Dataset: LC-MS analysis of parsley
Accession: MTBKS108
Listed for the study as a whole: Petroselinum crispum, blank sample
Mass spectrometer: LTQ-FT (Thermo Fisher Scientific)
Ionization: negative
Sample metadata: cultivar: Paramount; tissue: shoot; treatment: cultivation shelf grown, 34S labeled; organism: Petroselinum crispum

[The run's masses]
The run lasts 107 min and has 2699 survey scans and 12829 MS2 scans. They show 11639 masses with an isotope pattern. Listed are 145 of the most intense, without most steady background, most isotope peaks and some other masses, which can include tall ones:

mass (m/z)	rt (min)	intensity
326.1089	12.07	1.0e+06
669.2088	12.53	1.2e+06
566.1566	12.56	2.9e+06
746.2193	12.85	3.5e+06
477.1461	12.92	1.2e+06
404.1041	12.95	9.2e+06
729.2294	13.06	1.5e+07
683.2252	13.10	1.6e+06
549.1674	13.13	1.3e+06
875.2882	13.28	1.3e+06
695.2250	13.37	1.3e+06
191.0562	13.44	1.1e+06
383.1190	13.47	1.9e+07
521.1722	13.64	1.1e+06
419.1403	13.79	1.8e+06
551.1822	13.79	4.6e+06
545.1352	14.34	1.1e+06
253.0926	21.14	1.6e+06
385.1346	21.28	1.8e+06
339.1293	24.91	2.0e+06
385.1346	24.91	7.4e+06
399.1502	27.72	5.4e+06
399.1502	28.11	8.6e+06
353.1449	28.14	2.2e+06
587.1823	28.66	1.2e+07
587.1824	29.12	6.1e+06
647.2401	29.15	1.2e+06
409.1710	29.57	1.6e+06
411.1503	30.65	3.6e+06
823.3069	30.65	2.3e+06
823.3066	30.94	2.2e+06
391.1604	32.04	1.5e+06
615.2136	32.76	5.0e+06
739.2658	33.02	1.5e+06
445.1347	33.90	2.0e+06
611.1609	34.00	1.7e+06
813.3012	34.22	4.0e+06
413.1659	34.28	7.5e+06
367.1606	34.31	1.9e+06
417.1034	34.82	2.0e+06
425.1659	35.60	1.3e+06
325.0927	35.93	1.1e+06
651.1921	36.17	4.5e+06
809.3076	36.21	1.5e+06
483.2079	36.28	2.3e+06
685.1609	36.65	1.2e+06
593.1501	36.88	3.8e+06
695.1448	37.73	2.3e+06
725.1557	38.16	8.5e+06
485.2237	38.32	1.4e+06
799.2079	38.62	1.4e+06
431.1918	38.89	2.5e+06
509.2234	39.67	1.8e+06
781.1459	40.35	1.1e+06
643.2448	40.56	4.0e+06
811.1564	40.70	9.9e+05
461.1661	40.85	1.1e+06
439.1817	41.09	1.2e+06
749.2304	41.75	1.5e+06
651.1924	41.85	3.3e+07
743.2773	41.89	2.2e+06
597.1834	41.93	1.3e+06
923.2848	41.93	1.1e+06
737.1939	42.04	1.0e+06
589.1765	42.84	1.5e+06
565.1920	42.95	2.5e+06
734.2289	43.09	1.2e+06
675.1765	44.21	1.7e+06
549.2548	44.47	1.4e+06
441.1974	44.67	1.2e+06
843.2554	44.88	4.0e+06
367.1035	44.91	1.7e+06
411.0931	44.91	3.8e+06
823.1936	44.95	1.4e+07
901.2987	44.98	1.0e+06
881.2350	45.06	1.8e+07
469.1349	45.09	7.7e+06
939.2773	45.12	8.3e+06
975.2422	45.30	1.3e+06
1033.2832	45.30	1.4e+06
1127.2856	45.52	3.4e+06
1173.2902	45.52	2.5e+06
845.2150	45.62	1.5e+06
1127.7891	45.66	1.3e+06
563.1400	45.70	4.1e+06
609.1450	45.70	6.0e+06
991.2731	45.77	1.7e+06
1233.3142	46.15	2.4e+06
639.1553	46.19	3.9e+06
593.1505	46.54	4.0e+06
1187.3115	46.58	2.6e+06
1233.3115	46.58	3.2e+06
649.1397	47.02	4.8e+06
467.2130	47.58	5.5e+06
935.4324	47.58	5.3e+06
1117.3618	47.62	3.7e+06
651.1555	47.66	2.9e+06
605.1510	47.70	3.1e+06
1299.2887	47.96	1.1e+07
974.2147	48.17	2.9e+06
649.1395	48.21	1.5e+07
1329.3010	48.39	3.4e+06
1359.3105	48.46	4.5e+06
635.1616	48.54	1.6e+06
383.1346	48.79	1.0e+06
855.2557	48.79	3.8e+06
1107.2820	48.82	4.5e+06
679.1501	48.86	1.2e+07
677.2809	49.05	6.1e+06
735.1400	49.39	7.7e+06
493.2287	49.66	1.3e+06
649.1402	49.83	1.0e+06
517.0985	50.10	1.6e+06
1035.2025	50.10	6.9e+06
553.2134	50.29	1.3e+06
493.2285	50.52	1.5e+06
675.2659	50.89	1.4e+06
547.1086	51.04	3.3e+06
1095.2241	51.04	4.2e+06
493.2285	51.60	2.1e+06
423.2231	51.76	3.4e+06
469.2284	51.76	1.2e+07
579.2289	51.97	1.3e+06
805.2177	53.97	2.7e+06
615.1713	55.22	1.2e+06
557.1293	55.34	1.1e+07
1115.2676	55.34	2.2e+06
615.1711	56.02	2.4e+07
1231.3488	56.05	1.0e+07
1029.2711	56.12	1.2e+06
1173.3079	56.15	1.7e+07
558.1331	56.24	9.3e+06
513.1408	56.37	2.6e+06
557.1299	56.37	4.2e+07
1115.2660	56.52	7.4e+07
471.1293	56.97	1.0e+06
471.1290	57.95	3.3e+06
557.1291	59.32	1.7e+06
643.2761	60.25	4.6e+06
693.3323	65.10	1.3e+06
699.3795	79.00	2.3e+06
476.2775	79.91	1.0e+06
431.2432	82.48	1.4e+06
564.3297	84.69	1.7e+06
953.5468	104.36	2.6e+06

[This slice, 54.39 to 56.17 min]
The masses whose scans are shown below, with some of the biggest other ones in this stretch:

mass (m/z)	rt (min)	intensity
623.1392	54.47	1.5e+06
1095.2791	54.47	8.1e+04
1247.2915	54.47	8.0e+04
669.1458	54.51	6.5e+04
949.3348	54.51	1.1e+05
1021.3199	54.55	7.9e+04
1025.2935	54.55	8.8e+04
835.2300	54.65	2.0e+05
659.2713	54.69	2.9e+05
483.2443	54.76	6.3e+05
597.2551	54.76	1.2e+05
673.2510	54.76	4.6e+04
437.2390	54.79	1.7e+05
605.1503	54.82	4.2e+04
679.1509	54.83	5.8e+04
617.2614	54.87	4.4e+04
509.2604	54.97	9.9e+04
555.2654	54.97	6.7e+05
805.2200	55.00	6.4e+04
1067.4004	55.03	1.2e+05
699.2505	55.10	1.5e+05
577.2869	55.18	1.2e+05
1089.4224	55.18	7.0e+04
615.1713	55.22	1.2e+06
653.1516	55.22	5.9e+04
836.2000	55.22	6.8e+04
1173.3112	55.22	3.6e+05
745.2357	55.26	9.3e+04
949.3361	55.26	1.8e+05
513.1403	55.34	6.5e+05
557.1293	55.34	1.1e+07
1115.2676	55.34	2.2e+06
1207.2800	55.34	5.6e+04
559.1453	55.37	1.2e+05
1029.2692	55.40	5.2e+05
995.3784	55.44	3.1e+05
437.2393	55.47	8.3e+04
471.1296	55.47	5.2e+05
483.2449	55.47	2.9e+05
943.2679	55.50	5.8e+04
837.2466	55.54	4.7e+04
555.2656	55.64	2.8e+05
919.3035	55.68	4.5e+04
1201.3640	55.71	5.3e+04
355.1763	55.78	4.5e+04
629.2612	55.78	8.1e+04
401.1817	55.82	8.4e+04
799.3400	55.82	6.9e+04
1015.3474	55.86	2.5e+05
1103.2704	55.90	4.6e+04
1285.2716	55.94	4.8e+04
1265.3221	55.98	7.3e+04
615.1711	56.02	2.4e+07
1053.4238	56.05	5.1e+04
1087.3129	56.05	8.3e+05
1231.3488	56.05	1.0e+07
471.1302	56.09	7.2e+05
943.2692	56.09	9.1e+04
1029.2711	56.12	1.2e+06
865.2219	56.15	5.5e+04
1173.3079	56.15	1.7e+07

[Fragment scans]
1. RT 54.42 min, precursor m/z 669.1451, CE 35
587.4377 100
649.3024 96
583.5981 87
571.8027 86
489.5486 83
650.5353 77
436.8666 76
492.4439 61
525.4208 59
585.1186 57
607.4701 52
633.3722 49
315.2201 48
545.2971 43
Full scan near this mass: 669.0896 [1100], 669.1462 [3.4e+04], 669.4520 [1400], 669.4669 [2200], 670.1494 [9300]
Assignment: Ion formula probably C32H29O16-. Much of the strong signal is not assigned to this ion.

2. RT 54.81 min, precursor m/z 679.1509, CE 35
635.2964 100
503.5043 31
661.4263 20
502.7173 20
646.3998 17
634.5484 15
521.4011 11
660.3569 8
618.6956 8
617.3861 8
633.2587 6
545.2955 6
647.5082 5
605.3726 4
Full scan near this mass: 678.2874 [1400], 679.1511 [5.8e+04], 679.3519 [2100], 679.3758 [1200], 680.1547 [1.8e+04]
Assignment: Ion formula probably C30H31O18-. Much of the strong signal is not assigned to this ion.

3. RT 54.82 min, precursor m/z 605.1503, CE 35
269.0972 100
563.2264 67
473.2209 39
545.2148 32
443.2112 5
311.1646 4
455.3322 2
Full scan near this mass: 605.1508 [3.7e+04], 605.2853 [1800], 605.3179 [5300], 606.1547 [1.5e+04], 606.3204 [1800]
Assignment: Ion formula C28H29O15-; adduct and structure open. A better scan would help confirm this. Much of the strong signal is not assigned to this ion.

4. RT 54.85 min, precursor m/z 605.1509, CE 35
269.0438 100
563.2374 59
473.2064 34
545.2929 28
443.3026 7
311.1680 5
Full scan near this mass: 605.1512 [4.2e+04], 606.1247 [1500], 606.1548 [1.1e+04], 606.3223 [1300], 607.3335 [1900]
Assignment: Ion formula C28H29O15-; adduct and structure open. A better scan would help confirm this. Much of the strong signal is not assigned to this ion.

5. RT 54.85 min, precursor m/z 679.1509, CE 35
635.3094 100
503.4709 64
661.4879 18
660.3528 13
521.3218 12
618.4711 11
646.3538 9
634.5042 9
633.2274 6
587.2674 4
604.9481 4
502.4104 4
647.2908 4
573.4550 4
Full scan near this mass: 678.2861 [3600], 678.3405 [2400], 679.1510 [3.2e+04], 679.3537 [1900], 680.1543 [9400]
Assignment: Ion formula probably C30H31O18-. Much of the strong signal is not assigned to this ion.

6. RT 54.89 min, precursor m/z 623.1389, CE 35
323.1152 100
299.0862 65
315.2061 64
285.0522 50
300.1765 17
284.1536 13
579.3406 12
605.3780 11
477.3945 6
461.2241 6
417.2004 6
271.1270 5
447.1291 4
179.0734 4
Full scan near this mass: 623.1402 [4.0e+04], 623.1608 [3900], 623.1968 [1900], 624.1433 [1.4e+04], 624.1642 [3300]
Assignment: Ion formula probably C31H27O14-. A better scan would help confirm this. Much of the strong signal is not assigned to this ion.

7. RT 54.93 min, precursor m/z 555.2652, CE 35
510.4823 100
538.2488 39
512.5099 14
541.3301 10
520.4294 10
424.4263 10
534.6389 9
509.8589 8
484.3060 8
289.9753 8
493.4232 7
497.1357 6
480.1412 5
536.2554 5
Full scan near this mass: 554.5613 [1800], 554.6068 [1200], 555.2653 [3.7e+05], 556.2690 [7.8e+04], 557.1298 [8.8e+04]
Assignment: Ion formula probably C24H43O14-. Much of the strong signal is not assigned to this ion.

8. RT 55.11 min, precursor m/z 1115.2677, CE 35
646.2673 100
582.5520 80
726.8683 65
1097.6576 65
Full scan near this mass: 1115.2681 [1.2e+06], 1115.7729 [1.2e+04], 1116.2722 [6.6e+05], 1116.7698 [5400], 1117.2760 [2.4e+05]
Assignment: Ion formula probably C54H51O26-. Much of the strong signal is not assigned to this ion.

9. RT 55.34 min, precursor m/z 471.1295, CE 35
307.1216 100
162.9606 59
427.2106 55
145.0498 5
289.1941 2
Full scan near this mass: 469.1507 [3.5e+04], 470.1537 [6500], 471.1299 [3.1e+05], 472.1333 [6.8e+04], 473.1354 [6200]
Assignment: Ion formula C24H23O10-; adduct and structure open. A better scan would help confirm this. Much of the strong signal is not assigned to this ion.

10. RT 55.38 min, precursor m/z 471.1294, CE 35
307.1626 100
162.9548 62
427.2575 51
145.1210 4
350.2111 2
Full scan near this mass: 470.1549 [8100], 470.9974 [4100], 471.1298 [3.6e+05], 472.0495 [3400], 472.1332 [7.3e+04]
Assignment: Ion formula C24H23O10-; adduct and structure open. A better scan would help confirm this. Much of the strong signal is not assigned to this ion.

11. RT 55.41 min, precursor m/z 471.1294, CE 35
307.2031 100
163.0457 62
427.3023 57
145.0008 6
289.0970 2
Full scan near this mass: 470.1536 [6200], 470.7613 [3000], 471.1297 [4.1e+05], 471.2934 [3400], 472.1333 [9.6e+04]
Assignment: Ion formula C24H23O10-; adduct and structure open. A better scan would help confirm this. Much of the strong signal is not assigned to this ion.

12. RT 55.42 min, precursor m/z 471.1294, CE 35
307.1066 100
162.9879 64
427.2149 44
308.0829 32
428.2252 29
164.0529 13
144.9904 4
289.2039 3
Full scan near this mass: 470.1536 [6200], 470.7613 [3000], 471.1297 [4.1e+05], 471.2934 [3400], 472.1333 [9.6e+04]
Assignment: Ion formula C24H23O10-; adduct and structure open. A better scan would help confirm this. Much of the strong signal is not assigned to this ion.

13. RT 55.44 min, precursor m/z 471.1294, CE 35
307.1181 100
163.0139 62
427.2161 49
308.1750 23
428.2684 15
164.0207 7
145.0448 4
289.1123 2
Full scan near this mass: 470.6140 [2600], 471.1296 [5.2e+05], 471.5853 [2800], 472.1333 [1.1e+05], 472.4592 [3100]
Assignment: Ion formula C24H23O10-; adduct and structure open. A better scan would help confirm this. Much of the strong signal is not assigned to this ion.

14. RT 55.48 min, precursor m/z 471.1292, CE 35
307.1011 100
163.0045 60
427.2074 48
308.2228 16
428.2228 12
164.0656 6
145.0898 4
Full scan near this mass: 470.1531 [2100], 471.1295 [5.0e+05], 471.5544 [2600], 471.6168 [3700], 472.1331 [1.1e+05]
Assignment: Ion formula C24H23O10-; adduct and structure open. A better scan would help confirm this.

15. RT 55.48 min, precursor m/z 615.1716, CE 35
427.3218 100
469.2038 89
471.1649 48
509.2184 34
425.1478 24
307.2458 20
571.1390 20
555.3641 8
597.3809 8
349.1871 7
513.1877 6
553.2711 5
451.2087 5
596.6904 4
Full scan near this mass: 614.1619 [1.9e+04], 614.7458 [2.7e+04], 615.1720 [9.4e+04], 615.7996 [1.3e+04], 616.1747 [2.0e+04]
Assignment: Ion formula C30H31O14-; adduct and structure open. A better scan would help confirm this. Much of the strong signal is not assigned to this ion.

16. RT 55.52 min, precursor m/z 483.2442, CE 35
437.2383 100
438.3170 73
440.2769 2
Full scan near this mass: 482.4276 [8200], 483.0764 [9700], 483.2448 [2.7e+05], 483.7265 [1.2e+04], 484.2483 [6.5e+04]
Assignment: Ion formula probably C21H39O12-. Estimated probability 0.65.
Peak assignments: 437.2383 C20H37O10-

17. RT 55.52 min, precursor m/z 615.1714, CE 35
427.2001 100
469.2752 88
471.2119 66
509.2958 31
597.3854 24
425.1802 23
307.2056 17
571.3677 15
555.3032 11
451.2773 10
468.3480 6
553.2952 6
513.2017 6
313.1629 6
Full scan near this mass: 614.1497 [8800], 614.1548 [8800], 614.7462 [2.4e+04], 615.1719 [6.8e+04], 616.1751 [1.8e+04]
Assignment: Ion formula C30H31O14-; adduct and structure open. A better scan would help confirm this. Much of the strong signal is not assigned to this ion.

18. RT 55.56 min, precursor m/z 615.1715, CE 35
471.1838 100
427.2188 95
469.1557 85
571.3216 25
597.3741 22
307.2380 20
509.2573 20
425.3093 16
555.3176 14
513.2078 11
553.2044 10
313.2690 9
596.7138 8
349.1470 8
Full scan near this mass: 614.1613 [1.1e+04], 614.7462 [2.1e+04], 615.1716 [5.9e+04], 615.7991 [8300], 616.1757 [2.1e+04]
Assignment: Ion formula C30H31O14-; adduct and structure open. A better scan would help confirm this. Much of the strong signal is not assigned to this ion.

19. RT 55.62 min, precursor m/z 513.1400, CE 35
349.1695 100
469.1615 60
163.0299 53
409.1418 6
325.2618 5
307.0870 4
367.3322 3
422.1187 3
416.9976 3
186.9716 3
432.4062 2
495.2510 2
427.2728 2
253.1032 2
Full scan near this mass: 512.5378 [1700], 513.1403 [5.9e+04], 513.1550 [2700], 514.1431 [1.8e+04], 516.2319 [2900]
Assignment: Ranked ion formulas (unconfirmed): C18H31N2O11P2- 0.09.

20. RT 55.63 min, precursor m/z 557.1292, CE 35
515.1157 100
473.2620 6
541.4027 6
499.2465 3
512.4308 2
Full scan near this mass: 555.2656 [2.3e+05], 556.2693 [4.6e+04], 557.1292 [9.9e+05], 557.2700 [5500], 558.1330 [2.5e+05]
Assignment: Ranked ion formulas (unconfirmed): C20H30O16P- 0.20.

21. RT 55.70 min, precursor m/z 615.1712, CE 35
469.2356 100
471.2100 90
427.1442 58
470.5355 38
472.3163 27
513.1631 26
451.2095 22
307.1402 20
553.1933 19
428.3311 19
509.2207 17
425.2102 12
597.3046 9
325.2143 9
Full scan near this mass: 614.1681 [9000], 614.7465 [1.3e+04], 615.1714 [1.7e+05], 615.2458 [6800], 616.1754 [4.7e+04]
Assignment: Ion formula C30H31O14-; adduct and structure open. A better scan would help confirm this. Much of the strong signal is not assigned to this ion.

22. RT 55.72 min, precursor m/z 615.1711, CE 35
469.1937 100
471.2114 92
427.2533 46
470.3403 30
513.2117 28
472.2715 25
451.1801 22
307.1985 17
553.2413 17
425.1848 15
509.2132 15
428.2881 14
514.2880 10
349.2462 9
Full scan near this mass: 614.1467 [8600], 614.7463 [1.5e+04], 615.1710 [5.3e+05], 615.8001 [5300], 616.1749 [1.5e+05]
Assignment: Ion formula C30H31O14-; adduct and structure open. A better scan would help confirm this. Much of the strong signal is not assigned to this ion.

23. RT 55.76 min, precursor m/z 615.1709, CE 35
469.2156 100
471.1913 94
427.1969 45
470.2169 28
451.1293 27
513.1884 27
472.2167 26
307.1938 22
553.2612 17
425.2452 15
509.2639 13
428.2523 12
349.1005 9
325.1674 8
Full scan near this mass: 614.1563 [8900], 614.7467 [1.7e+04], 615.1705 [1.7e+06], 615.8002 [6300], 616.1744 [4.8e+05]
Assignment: Ion formula C30H31O14-; adduct and structure open. A better scan would help confirm this. Much of the strong signal is not assigned to this ion.

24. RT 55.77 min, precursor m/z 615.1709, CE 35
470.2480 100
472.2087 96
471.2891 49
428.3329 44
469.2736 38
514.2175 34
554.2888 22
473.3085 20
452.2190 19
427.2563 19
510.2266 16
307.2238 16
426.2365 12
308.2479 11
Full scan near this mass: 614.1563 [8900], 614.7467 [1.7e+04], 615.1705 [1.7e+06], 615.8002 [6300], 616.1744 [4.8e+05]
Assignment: Ion formula C30H31O14-; adduct and structure open. A better scan would help confirm this. Much of the strong signal is not assigned to this ion.

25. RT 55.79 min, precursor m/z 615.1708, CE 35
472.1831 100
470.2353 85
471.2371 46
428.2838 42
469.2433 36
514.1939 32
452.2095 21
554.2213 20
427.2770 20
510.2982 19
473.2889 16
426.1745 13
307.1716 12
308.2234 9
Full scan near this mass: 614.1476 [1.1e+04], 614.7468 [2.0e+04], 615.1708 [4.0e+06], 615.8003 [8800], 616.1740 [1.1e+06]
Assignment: Ion formula C30H31O14-; adduct and structure open. A better scan would help confirm this. Much of the strong signal is not assigned to this ion.

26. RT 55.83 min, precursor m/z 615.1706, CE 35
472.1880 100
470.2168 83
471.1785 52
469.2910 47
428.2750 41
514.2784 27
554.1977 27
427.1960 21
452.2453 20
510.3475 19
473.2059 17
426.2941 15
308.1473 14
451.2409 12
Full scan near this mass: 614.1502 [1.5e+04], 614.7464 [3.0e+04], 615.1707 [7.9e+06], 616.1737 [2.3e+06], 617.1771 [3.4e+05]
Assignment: Ion formula C30H31O14-; adduct and structure open. A better scan would help confirm this. Much of the strong signal is not assigned to this ion.

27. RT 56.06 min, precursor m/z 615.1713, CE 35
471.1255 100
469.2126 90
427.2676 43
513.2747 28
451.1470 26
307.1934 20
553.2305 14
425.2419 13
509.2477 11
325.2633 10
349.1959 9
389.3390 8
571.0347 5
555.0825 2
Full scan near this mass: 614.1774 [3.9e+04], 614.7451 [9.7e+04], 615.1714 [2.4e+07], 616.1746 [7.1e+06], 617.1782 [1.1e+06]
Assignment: Ion formula C30H31O14-; adduct and structure open. A better scan would help confirm this. Much of the strong signal is not assigned to this ion.

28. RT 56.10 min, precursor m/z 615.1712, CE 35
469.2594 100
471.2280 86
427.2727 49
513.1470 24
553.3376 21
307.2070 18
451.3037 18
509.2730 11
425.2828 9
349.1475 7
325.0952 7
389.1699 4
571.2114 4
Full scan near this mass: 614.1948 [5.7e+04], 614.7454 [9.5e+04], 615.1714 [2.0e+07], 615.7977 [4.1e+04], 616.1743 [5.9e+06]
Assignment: Ion formula C30H31O14-; adduct and structure open. A better scan would help confirm this. Much of the strong signal is not assigned to this ion.

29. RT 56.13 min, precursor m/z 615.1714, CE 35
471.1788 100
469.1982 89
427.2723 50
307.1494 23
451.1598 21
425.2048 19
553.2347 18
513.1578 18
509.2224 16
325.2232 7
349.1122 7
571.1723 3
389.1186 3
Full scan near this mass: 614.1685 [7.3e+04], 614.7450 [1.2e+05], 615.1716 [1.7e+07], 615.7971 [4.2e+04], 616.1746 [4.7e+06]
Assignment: Ion formula C30H31O14-; adduct and structure open. A better scan would help confirm this. Much of the strong signal is not assigned to this ion.

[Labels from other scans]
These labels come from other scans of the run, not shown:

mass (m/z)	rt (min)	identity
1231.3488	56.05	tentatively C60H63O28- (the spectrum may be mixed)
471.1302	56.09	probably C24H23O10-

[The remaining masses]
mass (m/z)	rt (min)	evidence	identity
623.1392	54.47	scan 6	tentatively C31H27O14- (the spectrum may be mixed)
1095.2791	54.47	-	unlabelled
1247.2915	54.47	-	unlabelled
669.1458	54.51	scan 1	tentatively C32H29O16- (the spectrum may be mixed)
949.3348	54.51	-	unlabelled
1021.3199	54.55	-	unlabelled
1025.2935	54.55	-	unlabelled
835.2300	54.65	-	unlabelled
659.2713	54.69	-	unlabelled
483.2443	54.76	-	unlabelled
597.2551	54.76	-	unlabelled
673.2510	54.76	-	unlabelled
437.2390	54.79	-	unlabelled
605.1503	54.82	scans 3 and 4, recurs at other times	probably C28H29O15- (the spectrum may be mixed) (perhaps background, or a peak's tail)
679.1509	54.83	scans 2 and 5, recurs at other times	tentatively C30H31O18- (the spectrum may be mixed) (perhaps background, or a peak's tail)
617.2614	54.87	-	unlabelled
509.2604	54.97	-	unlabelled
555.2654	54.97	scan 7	tentatively C24H43O14- (the spectrum may be mixed)
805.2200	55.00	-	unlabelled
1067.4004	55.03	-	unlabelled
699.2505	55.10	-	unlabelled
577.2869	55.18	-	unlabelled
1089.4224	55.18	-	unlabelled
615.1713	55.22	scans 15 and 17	probably C30H31O14- (the spectrum may be mixed)
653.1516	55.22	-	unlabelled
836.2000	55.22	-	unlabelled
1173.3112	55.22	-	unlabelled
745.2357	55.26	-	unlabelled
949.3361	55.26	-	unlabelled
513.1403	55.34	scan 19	unlabelled
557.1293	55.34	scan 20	unlabelled
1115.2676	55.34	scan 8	tentatively C54H51O26- (the spectrum may be mixed)
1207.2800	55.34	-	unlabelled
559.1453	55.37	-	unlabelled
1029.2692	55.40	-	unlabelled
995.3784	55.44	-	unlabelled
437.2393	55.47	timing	probably an in-source fragment of the molecule that gives 483.2449 (tentatively C21H39O12-)
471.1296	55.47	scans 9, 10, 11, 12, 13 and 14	probably C24H23O10- (the spectrum may be mixed)
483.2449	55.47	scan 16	tentatively C21H39O12-
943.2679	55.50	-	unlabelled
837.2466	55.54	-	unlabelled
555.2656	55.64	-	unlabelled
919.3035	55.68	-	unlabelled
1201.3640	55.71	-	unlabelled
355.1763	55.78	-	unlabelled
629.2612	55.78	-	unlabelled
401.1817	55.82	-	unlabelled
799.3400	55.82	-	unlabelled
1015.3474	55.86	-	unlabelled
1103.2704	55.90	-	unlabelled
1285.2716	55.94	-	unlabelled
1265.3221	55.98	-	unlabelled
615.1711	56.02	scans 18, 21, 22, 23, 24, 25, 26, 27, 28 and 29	probably C30H31O14- (the spectrum may be mixed)
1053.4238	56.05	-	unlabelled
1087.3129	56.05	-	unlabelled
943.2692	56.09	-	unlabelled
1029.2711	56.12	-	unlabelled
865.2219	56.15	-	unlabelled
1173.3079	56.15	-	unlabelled